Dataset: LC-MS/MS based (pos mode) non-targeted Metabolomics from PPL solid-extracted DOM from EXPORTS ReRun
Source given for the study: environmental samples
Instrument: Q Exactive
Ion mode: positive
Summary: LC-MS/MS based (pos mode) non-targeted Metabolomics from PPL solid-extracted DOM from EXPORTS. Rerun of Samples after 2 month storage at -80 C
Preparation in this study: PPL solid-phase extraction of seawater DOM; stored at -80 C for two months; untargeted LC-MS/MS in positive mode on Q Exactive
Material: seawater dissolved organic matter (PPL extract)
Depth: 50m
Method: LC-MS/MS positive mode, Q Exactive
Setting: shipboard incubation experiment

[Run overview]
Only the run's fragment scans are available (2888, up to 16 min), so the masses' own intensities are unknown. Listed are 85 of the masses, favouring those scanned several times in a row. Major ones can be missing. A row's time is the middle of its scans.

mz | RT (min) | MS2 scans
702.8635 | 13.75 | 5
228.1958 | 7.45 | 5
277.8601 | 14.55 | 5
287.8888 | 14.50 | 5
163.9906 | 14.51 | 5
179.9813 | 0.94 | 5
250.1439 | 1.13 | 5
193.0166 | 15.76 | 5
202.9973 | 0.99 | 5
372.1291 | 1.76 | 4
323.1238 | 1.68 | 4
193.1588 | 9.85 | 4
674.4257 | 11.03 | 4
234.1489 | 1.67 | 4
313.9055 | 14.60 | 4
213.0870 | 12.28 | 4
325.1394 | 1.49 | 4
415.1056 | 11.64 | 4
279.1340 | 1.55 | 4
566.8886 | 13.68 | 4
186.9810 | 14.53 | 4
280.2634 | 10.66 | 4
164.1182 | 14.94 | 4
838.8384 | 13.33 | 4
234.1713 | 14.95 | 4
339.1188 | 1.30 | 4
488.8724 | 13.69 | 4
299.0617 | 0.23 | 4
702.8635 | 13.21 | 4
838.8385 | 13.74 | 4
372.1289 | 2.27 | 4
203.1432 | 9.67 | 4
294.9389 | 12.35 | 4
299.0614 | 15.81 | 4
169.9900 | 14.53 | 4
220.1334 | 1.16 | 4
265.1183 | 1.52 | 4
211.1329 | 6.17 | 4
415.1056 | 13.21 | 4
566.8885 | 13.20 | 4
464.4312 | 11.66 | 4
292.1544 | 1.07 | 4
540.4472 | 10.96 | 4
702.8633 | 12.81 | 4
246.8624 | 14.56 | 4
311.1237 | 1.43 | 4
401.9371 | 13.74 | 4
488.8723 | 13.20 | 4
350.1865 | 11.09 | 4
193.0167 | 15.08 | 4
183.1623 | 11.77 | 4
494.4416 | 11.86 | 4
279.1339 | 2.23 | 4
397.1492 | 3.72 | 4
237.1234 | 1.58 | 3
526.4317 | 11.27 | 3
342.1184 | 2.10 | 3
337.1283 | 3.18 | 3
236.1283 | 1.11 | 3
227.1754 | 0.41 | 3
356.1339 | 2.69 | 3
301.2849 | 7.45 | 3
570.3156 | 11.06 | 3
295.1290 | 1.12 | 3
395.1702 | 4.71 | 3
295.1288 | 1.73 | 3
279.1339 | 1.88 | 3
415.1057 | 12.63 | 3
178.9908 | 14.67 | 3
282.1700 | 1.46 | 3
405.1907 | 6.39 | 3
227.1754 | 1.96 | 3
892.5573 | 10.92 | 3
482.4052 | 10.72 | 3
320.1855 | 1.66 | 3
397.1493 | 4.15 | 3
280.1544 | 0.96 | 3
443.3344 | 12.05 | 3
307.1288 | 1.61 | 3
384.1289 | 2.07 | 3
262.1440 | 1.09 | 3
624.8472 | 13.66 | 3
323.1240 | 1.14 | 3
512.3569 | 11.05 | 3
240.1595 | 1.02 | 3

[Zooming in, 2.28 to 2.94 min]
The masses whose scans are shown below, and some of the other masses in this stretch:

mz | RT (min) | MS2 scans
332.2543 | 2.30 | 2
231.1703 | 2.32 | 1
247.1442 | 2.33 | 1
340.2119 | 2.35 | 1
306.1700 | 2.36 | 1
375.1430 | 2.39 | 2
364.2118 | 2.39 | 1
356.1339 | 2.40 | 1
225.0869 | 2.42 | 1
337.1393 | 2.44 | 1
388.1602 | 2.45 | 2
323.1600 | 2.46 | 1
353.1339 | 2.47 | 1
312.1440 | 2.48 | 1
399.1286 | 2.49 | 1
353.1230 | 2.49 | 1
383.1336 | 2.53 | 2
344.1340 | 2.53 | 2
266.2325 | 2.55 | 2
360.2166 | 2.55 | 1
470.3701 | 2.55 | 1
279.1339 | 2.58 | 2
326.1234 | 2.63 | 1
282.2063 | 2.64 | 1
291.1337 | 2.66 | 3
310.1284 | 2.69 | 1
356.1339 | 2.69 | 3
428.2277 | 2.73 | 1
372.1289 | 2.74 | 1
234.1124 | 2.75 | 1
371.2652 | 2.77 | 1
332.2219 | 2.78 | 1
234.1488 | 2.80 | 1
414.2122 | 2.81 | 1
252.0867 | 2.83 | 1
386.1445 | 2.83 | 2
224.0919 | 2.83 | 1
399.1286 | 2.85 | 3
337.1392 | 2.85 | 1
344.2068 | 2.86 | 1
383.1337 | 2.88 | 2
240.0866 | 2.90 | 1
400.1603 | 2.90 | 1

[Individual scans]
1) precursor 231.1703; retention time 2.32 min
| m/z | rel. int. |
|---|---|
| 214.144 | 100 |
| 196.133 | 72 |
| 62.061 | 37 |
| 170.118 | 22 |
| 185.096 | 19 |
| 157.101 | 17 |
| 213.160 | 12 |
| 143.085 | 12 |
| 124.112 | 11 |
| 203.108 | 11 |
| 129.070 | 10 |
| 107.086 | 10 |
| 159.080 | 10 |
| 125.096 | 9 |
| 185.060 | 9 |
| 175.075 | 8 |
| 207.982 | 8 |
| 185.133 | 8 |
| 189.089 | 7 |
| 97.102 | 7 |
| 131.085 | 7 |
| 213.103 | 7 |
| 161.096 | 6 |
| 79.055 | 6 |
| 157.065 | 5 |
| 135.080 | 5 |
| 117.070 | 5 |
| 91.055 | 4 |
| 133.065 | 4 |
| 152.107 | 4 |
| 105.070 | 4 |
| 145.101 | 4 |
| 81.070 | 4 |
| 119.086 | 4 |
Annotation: Likely formula C11H22N2O3 ([M+H]+, ion C11H23N2O3+).
Peaks:
214.144: C11H20NO3+ (NH3 lost)
213.160: C11H21N2O2+ (H2O lost)
196.133: C11H18NO2+ (H2O + NH3 lost)
170.118: C9H16NO2+ (C2H7NO lost)
135.080: C9H11O+
131.085: C10H11+
125.096: C8H13O+
124.112: C8H14N+
117.070: C9H9+
107.086: C8H11+
97.102: C7H13+
91.055: C7H7+
79.055: C6H7+
62.061: C2H8NO+
Ranked candidates for C11H22N2O3 [M+H]+:
N'-(2-hydroxyethyl)nonanediamide, NC(=O)CCCCCCCC(=O)NCCO (50%)
not listed (50%)

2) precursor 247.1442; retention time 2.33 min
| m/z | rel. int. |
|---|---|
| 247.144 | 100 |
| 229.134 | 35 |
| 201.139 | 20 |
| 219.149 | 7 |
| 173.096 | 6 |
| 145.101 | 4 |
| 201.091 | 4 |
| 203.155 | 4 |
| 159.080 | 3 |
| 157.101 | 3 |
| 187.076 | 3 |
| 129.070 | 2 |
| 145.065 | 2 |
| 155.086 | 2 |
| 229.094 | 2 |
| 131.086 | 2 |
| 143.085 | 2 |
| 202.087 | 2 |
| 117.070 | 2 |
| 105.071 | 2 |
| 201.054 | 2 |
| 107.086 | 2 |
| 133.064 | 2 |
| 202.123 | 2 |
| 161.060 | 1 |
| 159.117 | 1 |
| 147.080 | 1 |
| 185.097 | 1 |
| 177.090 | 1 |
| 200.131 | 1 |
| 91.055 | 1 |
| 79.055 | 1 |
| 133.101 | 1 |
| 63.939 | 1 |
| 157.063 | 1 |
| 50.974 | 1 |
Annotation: The ion is C14H19N2O2+.
Peaks:
247.144: precursor
229.134: C14H17N2O+ (H2O lost)
203.155: C13H19N2+ (CO2 lost)
202.123: C13H16NO+ (CH3NO lost)
202.087: C12H12NO2+ (C2H7N lost)
201.139: C13H17N2+ (CH2O2 lost)
201.091: C13H13O2+ (CH6N2 lost)
187.076: C12H11O2+ (C2H8N2 lost)
173.096: C12H13O+ (C2H6N2O lost)
161.060: C10H9O2+ (C4H10N2 lost)
159.117: C12H15+ (C2H4N2O2 lost)
159.080: C11H11O+ (C3H8N2O lost)
157.101: C12H13+ (C2H6N2O2 lost)
155.086: C12H11+ (C2H8N2O2 lost)
147.080: C10H11O+
145.101: C11H13+
145.065: C10H9O+
143.085: C11H11+
133.064: C9H9O+
131.086: C10H11+
129.070: C10H9+
117.070: C9H9+
107.086: C8H11+
105.071: C8H9+

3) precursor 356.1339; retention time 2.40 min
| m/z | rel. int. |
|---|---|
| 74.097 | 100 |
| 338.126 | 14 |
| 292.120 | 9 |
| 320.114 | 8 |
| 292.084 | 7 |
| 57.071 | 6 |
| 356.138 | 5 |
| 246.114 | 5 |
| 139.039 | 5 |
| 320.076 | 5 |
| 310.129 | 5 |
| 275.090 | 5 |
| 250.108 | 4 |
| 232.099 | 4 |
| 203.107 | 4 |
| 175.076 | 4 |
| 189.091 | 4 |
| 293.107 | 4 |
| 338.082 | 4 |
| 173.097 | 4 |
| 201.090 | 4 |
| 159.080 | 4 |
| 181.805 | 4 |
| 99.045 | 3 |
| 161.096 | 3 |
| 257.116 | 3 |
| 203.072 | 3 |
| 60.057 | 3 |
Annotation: The ion is C16H22NO8+.
Peaks:
356.138: precursor
320.114: C16H18NO6+ (2 H2O lost)
310.129: C15H20NO6+ (CH2O2 lost)
292.120: C15H18NO5+ (CH2O2 + H2O lost)
250.108: C13H16NO4+
246.114: C14H16NO3+
203.107: C13H15O2+
139.039: C7H7O3+
74.097: C4H12N+
57.071: C4H9+

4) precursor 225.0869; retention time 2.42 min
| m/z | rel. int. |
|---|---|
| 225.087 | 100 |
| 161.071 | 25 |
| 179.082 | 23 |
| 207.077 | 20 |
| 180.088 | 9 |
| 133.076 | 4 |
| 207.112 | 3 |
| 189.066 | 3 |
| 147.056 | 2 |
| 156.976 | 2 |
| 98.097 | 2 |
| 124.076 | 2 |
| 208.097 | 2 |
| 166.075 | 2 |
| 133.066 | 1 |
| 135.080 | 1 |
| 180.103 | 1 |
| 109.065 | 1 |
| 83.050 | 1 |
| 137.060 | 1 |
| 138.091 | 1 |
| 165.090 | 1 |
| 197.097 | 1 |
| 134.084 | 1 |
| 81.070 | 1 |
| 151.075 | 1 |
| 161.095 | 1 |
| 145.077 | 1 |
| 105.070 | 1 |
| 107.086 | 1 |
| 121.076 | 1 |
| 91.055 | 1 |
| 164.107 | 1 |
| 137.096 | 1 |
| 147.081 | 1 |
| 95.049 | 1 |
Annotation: Likely formula C10H12N2O4 ([M+H]+, ion C10H13N2O4+).
Peaks:
225.087: precursor
207.077: C10H11N2O3+ (H2O lost)
189.066: C10H9N2O2+ (2 H2O lost)
179.082: C9H11N2O2+ (CH2O2 lost)
161.071: C9H9N2O+ (CH2O2 + H2O lost)
151.075: C9H11O2+ (CH2N2O2 lost)
147.056: C8H7N2O+ (C2H6O3 lost)
145.077: C9H9N2+ (CH4O4 lost)
138.091: C8H12NO+ (C2HNO3 lost)
137.060: C8H9O2+ (C2H4N2O2 lost)
133.076: C8H9N2+ (C2H4O4 lost)
133.066: C9H9O+ (CH4N2O3 lost)
124.076: C7H10NO+
109.065: C7H9O+
107.086: C8H11+
105.070: C8H9+
83.050: C5H7O+
81.070: C6H9+

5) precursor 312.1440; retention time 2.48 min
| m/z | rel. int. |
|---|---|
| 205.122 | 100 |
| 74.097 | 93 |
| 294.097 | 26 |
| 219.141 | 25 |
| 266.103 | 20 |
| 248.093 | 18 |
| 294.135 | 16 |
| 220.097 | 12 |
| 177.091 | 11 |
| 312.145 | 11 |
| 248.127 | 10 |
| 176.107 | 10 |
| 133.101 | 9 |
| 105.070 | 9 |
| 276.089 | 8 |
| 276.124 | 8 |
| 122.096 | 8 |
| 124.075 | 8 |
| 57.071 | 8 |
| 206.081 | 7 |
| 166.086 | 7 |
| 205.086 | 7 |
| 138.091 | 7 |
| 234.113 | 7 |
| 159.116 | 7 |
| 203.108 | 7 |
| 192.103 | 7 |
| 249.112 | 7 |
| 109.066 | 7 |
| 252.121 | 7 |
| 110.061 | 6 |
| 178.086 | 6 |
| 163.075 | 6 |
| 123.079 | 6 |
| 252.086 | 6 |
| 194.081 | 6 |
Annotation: The ion is C15H22NO6+.
Peaks:
312.145: precursor
294.135: C15H20NO5+ (H2O lost)
276.124: C15H18NO4+ (2 H2O lost)
266.103: C13H16NO5+ (C2H6O lost)
248.093: C13H14NO4+
234.113: C13H16NO3+ (C2H6O3 lost)
220.097: C12H14NO3+ (C3H8O3 lost)
206.081: C11H12NO3+
205.122: C13H17O2+
205.086: C12H13O3+
203.108: C13H15O2+
194.081: C10H12NO3+
192.103: C11H14NO2+
178.086: C10H12NO2+
177.091: C11H13O2+
176.107: C11H14NO+
166.086: C9H12NO2+
163.075: C10H11O2+
138.091: C8H12NO+
133.101: C10H13+
124.075: C7H10NO+
122.096: C8H12N+
110.061: C6H8NO+
109.066: C7H9O+
105.070: C8H9+
74.097: C4H12N+
57.071: C4H9+
Ranked candidates for C15H21NO6 [M+H]+:
Domoic acid, CC(=CC=CC(C)C(=O)O)C1CNC(C(=O)O)C1CC(=O)O (9%)
CC(C)CC(NC(Cc1ccc(O)c(O)c1)C(=O)O)C(=O)O (6%)
O=C(O)CC(C(=O)O)N(C(=O)C1CCCCC1)C(=O)C1CC1 (in silico) (3%)
not listed (82%)

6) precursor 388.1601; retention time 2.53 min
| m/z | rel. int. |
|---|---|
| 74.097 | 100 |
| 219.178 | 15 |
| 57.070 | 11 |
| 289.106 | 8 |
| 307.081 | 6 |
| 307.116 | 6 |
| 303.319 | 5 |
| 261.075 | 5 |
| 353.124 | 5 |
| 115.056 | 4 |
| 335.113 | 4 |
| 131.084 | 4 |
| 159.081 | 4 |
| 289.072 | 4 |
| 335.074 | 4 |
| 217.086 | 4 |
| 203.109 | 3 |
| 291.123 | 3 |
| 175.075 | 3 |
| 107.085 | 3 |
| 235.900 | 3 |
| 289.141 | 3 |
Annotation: The ion is C17H26NO9+.
Peaks:
353.124: C17H21O8+ (H2O + NH3 lost)
335.113: C17H19O7+ (2 H2O + NH3 lost)
57.070: C4H9+

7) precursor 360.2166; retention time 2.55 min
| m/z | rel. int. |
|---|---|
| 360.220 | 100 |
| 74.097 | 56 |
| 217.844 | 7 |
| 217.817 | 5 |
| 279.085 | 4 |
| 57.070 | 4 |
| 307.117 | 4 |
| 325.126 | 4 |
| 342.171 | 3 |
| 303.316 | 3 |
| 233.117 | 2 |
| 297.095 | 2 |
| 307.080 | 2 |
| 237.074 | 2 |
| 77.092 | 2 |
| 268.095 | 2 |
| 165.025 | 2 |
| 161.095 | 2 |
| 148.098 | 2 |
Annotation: Fragments with one fitting formula: 74.097 C4H12N+, 57.070 C4H9+. Tentative formulas, best first: C21H30NO4+, score 0.11.

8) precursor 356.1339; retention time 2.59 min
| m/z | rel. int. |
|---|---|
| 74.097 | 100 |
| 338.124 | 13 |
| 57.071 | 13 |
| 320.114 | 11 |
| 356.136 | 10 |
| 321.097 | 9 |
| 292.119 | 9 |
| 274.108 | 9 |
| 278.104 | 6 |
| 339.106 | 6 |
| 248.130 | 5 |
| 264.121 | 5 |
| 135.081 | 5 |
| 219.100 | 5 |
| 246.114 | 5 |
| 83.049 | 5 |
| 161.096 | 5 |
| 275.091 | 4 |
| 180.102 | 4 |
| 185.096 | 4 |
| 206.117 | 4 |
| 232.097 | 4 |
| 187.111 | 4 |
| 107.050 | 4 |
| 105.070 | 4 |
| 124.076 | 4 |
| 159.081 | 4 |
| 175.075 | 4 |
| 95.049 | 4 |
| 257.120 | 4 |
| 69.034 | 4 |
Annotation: The ion is C16H22NO8+.
Peaks:
356.136: precursor
338.124: C16H20NO7+ (H2O lost)
320.114: C16H18NO6+ (2 H2O lost)
292.119: C15H18NO5+ (CH2O2 + H2O lost)
275.091: C15H15O5+
274.108: C15H16NO4+
232.097: C13H14NO3+
206.117: C12H16NO2+
180.102: C10H14NO2+
161.096: C11H13O+
159.081: C11H11O+
135.081: C9H11O+
124.076: C7H10NO+
107.050: C7H7O+
105.070: C8H9+
83.049: C5H7O+
74.097: C4H12N+
57.071: C4H9+

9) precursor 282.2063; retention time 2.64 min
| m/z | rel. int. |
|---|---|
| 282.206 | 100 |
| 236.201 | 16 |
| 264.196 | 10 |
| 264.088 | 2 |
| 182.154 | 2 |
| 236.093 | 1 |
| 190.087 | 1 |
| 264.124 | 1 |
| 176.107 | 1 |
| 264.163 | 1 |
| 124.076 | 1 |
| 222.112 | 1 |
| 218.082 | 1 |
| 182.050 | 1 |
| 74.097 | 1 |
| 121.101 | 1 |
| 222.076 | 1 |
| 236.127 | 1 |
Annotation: The ion is C16H28NO3+.
Peaks:
282.206: precursor
236.201: C15H26NO+ (CH2O2 lost)
182.154: C11H20NO+
124.076: C7H10NO+

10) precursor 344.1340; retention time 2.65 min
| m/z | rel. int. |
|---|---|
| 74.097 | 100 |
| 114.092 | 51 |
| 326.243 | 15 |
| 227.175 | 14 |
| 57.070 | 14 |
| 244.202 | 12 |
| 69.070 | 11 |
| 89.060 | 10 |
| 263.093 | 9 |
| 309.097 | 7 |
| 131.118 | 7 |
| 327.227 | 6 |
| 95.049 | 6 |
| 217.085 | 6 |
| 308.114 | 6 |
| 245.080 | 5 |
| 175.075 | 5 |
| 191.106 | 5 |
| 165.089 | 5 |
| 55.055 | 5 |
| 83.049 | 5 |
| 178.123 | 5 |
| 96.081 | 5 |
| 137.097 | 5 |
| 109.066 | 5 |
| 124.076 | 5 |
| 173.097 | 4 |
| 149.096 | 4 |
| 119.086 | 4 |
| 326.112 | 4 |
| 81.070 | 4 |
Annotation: The ion is C15H22NO8+.
Peaks:
309.097: C15H17O7+ (H2O + NH3 lost)
308.114: C15H18NO6+ (2 H2O lost)
263.093: C14H15O5+
191.106: C12H15O2+
178.123: C11H16NO+
173.097: C12H13O+
149.096: C10H13O+
137.097: C9H13O+
124.076: C7H10NO+
119.086: C9H11+
114.092: C6H12NO+
109.066: C7H9O+
96.081: C6H10N+
95.049: C6H7O+
89.060: C4H9O2+
83.049: C5H7O+
74.097: C4H12N+
69.070: C5H9+
57.070: C4H9+
55.055: C4H7+

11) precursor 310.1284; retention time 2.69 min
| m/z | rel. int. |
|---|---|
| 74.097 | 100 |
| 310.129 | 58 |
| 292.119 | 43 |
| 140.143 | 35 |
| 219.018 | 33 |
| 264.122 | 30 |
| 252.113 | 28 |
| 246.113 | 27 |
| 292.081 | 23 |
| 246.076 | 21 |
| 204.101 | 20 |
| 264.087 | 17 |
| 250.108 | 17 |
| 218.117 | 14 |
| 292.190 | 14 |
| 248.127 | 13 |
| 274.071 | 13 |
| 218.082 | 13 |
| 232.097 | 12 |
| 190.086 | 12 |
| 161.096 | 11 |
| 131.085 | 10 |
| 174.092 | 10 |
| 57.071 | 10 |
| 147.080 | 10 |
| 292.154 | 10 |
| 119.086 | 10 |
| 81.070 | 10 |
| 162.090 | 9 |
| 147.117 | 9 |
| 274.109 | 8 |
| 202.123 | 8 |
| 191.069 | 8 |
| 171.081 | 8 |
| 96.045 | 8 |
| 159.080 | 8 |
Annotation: The ion is C15H20NO6+.
Peaks:
310.129: precursor
292.119: C15H18NO5+ (H2O lost)
274.109: C15H16NO4+ (2 H2O lost)
264.087: C13H14NO5+ (C2H6O lost)
250.108: C13H16NO4+ (C2H4O2 lost)
246.113: C14H16NO3+ (CH2O2 + H2O lost)
246.076: C13H12NO4+
232.097: C13H14NO3+ (C2H6O3 lost)
218.117: C13H16NO2+ (C2H4O4 lost)
218.082: C12H12NO3+ (C3H8O3 lost)
202.123: C13H16NO+
190.086: C11H12NO2+
174.092: C11H12NO+
171.081: C12H11O+
161.096: C11H13O+
159.080: C11H11O+
147.117: C11H15+
147.080: C10H11O+
131.085: C10H11+
119.086: C9H11+
96.045: C5H6NO+
81.070: C6H9+
74.097: C4H12N+
57.071: C4H9+

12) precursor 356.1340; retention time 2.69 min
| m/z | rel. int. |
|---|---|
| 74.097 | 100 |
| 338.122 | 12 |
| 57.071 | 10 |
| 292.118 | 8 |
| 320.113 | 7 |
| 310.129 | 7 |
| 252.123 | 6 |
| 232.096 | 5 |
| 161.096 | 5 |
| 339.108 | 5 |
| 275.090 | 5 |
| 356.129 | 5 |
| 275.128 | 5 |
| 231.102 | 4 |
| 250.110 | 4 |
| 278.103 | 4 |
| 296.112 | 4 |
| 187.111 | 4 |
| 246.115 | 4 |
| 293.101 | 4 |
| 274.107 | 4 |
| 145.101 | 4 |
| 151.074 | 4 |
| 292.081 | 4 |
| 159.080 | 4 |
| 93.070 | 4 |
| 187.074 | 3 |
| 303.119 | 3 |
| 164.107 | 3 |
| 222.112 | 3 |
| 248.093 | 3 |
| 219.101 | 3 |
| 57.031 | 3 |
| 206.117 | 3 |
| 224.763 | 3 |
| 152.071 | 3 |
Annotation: The ion is C16H22NO8+.
Peaks:
339.108: C16H19O8+ (NH3 lost)
320.113: C16H18NO6+ (2 H2O lost)
310.129: C15H20NO6+ (CH2O2 lost)
278.103: C14H16NO5+ (C2H6O3 lost)
252.123: C13H18NO4+
231.102: C14H15O3+
187.111: C13H15O+
161.096: C11H13O+
74.097: C4H12N+
57.071: C4H9+

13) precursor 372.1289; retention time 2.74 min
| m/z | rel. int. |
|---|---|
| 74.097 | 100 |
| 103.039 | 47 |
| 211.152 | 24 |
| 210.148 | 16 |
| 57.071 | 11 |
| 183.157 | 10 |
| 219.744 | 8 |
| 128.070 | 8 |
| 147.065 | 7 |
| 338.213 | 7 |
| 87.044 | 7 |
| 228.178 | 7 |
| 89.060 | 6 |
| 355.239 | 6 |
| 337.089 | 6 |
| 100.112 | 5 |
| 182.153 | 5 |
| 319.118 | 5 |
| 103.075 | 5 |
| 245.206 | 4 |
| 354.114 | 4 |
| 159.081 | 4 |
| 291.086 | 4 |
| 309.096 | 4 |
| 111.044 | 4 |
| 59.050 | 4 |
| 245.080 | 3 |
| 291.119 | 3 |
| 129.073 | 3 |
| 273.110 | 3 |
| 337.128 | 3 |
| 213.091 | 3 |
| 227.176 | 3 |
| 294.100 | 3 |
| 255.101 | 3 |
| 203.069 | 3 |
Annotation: The ion is C16H22NO9+.
Peaks:
103.075: C5H11O2+
103.039: C4H7O3+
89.060: C4H9O2+
87.044: C4H7O2+
57.071: C4H9+

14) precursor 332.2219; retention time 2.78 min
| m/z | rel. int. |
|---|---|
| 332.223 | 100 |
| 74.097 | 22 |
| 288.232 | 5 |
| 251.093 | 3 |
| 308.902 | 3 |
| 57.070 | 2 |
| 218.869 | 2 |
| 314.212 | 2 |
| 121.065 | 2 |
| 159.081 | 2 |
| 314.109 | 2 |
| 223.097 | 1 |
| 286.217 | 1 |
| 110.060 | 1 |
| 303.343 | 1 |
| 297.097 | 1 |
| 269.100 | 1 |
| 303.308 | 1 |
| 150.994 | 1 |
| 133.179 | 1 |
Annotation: The ion is C20H30NO3+.
Peaks:
332.223: precursor
314.212: C20H28NO2+ (H2O lost)
286.217: C19H28NO+ (CH2O2 lost)
159.081: C11H11O+
121.065: C8H9O+
110.060: C6H8NO+
74.097: C4H12N+
57.070: C4H9+

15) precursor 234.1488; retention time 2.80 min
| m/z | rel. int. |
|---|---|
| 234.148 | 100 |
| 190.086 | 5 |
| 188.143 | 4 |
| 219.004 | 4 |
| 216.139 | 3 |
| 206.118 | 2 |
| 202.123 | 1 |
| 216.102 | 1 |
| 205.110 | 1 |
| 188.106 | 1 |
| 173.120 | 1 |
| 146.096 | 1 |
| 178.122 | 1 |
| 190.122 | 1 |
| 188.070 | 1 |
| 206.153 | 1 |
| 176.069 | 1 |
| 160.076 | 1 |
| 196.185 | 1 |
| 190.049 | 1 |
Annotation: The ion is C14H20NO2+.
Peaks:
234.148: precursor
216.139: C14H18NO+ (H2O lost)
206.118: C12H16NO2+ (C2H4 lost)
205.110: C12H15NO2+•
202.123: C13H16NO+ (CH4O lost)
190.122: C12H16NO+ (C2H4O lost)
190.086: C11H12NO2+ (C3H8 lost)
188.143: C13H18N+ (CH2O2 lost)
173.120: C12H15N+•
160.076: C10H10NO+ (C4H10O lost)

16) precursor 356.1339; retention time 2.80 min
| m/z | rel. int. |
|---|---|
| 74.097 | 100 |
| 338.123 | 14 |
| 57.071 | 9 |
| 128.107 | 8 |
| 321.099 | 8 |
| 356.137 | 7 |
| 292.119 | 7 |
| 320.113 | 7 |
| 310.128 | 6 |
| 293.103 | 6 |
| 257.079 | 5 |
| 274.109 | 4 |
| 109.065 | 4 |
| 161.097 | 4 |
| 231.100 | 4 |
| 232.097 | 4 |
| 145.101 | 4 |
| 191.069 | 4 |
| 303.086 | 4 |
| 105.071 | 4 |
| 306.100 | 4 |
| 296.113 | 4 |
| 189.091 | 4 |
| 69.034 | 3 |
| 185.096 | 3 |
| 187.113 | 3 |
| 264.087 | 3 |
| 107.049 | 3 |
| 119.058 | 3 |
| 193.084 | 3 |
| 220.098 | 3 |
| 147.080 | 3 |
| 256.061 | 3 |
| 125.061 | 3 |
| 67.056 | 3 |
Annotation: The ion is C16H22NO8+.
Peaks:
356.137: precursor
321.099: C16H17O7+ (H2O + NH3 lost)
320.113: C16H18NO6+ (2 H2O lost)
293.103: C15H17O6+ (CH5NO2 lost)
292.119: C15H18NO5+ (CH2O2 + H2O lost)
274.109: C15H16NO4+
232.097: C13H14NO3+
161.097: C11H13O+
128.107: C7H14NO+
109.065: C7H9O+
74.097: C4H12N+
57.071: C4H9+

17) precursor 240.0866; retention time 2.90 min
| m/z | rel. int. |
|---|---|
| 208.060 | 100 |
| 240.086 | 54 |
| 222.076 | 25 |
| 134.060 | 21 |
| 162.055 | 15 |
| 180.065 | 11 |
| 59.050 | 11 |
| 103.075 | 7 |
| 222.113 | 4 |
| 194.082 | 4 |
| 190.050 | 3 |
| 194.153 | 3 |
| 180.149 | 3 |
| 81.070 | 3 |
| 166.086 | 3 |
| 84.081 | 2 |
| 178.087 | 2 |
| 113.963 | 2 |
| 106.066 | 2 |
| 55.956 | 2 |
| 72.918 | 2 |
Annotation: Likely formula C11H13NO5 ([M+H]+, ion C11H14NO5+).
Peaks:
240.086: precursor
208.060: C10H10NO4+ (CH4O lost)
162.055: C9H8NO2+ (C2H6O3 lost)
134.060: C8H8NO+
103.075: C5H11O2+
59.050: C3H7O+

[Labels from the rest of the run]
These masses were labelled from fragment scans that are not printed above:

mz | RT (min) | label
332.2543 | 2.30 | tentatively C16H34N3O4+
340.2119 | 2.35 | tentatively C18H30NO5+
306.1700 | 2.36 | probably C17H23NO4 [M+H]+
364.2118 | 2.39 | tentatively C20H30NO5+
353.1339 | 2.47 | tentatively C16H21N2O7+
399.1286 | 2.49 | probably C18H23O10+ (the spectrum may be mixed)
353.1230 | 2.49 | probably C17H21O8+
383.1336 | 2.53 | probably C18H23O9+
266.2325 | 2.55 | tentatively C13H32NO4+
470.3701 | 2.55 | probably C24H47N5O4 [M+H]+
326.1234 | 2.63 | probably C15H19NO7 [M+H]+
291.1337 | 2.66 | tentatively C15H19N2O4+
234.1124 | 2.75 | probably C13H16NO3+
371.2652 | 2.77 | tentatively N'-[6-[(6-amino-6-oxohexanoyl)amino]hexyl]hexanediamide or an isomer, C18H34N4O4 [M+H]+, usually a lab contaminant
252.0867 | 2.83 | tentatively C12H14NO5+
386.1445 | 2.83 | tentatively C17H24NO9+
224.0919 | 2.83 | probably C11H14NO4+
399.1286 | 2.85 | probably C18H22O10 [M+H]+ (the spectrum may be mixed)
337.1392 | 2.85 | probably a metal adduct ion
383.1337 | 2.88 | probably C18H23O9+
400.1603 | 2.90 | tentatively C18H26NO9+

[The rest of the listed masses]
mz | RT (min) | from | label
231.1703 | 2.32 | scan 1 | probably C11H22N2O3 [M+H]+
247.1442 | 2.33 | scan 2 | C14H19N2O2+
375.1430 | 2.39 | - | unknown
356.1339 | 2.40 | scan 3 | C16H22NO8+
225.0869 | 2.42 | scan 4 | probably C10H12N2O4 [M+H]+
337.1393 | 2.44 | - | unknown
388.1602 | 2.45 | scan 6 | C17H26NO9+
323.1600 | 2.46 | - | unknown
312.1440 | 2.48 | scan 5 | C15H22NO6+
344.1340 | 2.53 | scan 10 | C15H22NO8+
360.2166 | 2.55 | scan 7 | unknown
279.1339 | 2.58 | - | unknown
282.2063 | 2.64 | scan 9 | C16H28NO3+
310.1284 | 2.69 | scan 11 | C15H20NO6+
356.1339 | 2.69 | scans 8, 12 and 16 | C16H22NO8+
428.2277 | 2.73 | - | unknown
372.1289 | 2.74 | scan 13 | C16H22NO9+
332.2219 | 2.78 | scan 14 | C20H30NO3+
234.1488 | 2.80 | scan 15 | C14H20NO2+
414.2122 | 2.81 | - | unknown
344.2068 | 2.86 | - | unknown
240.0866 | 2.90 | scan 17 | probably C11H13NO5 [M+H]+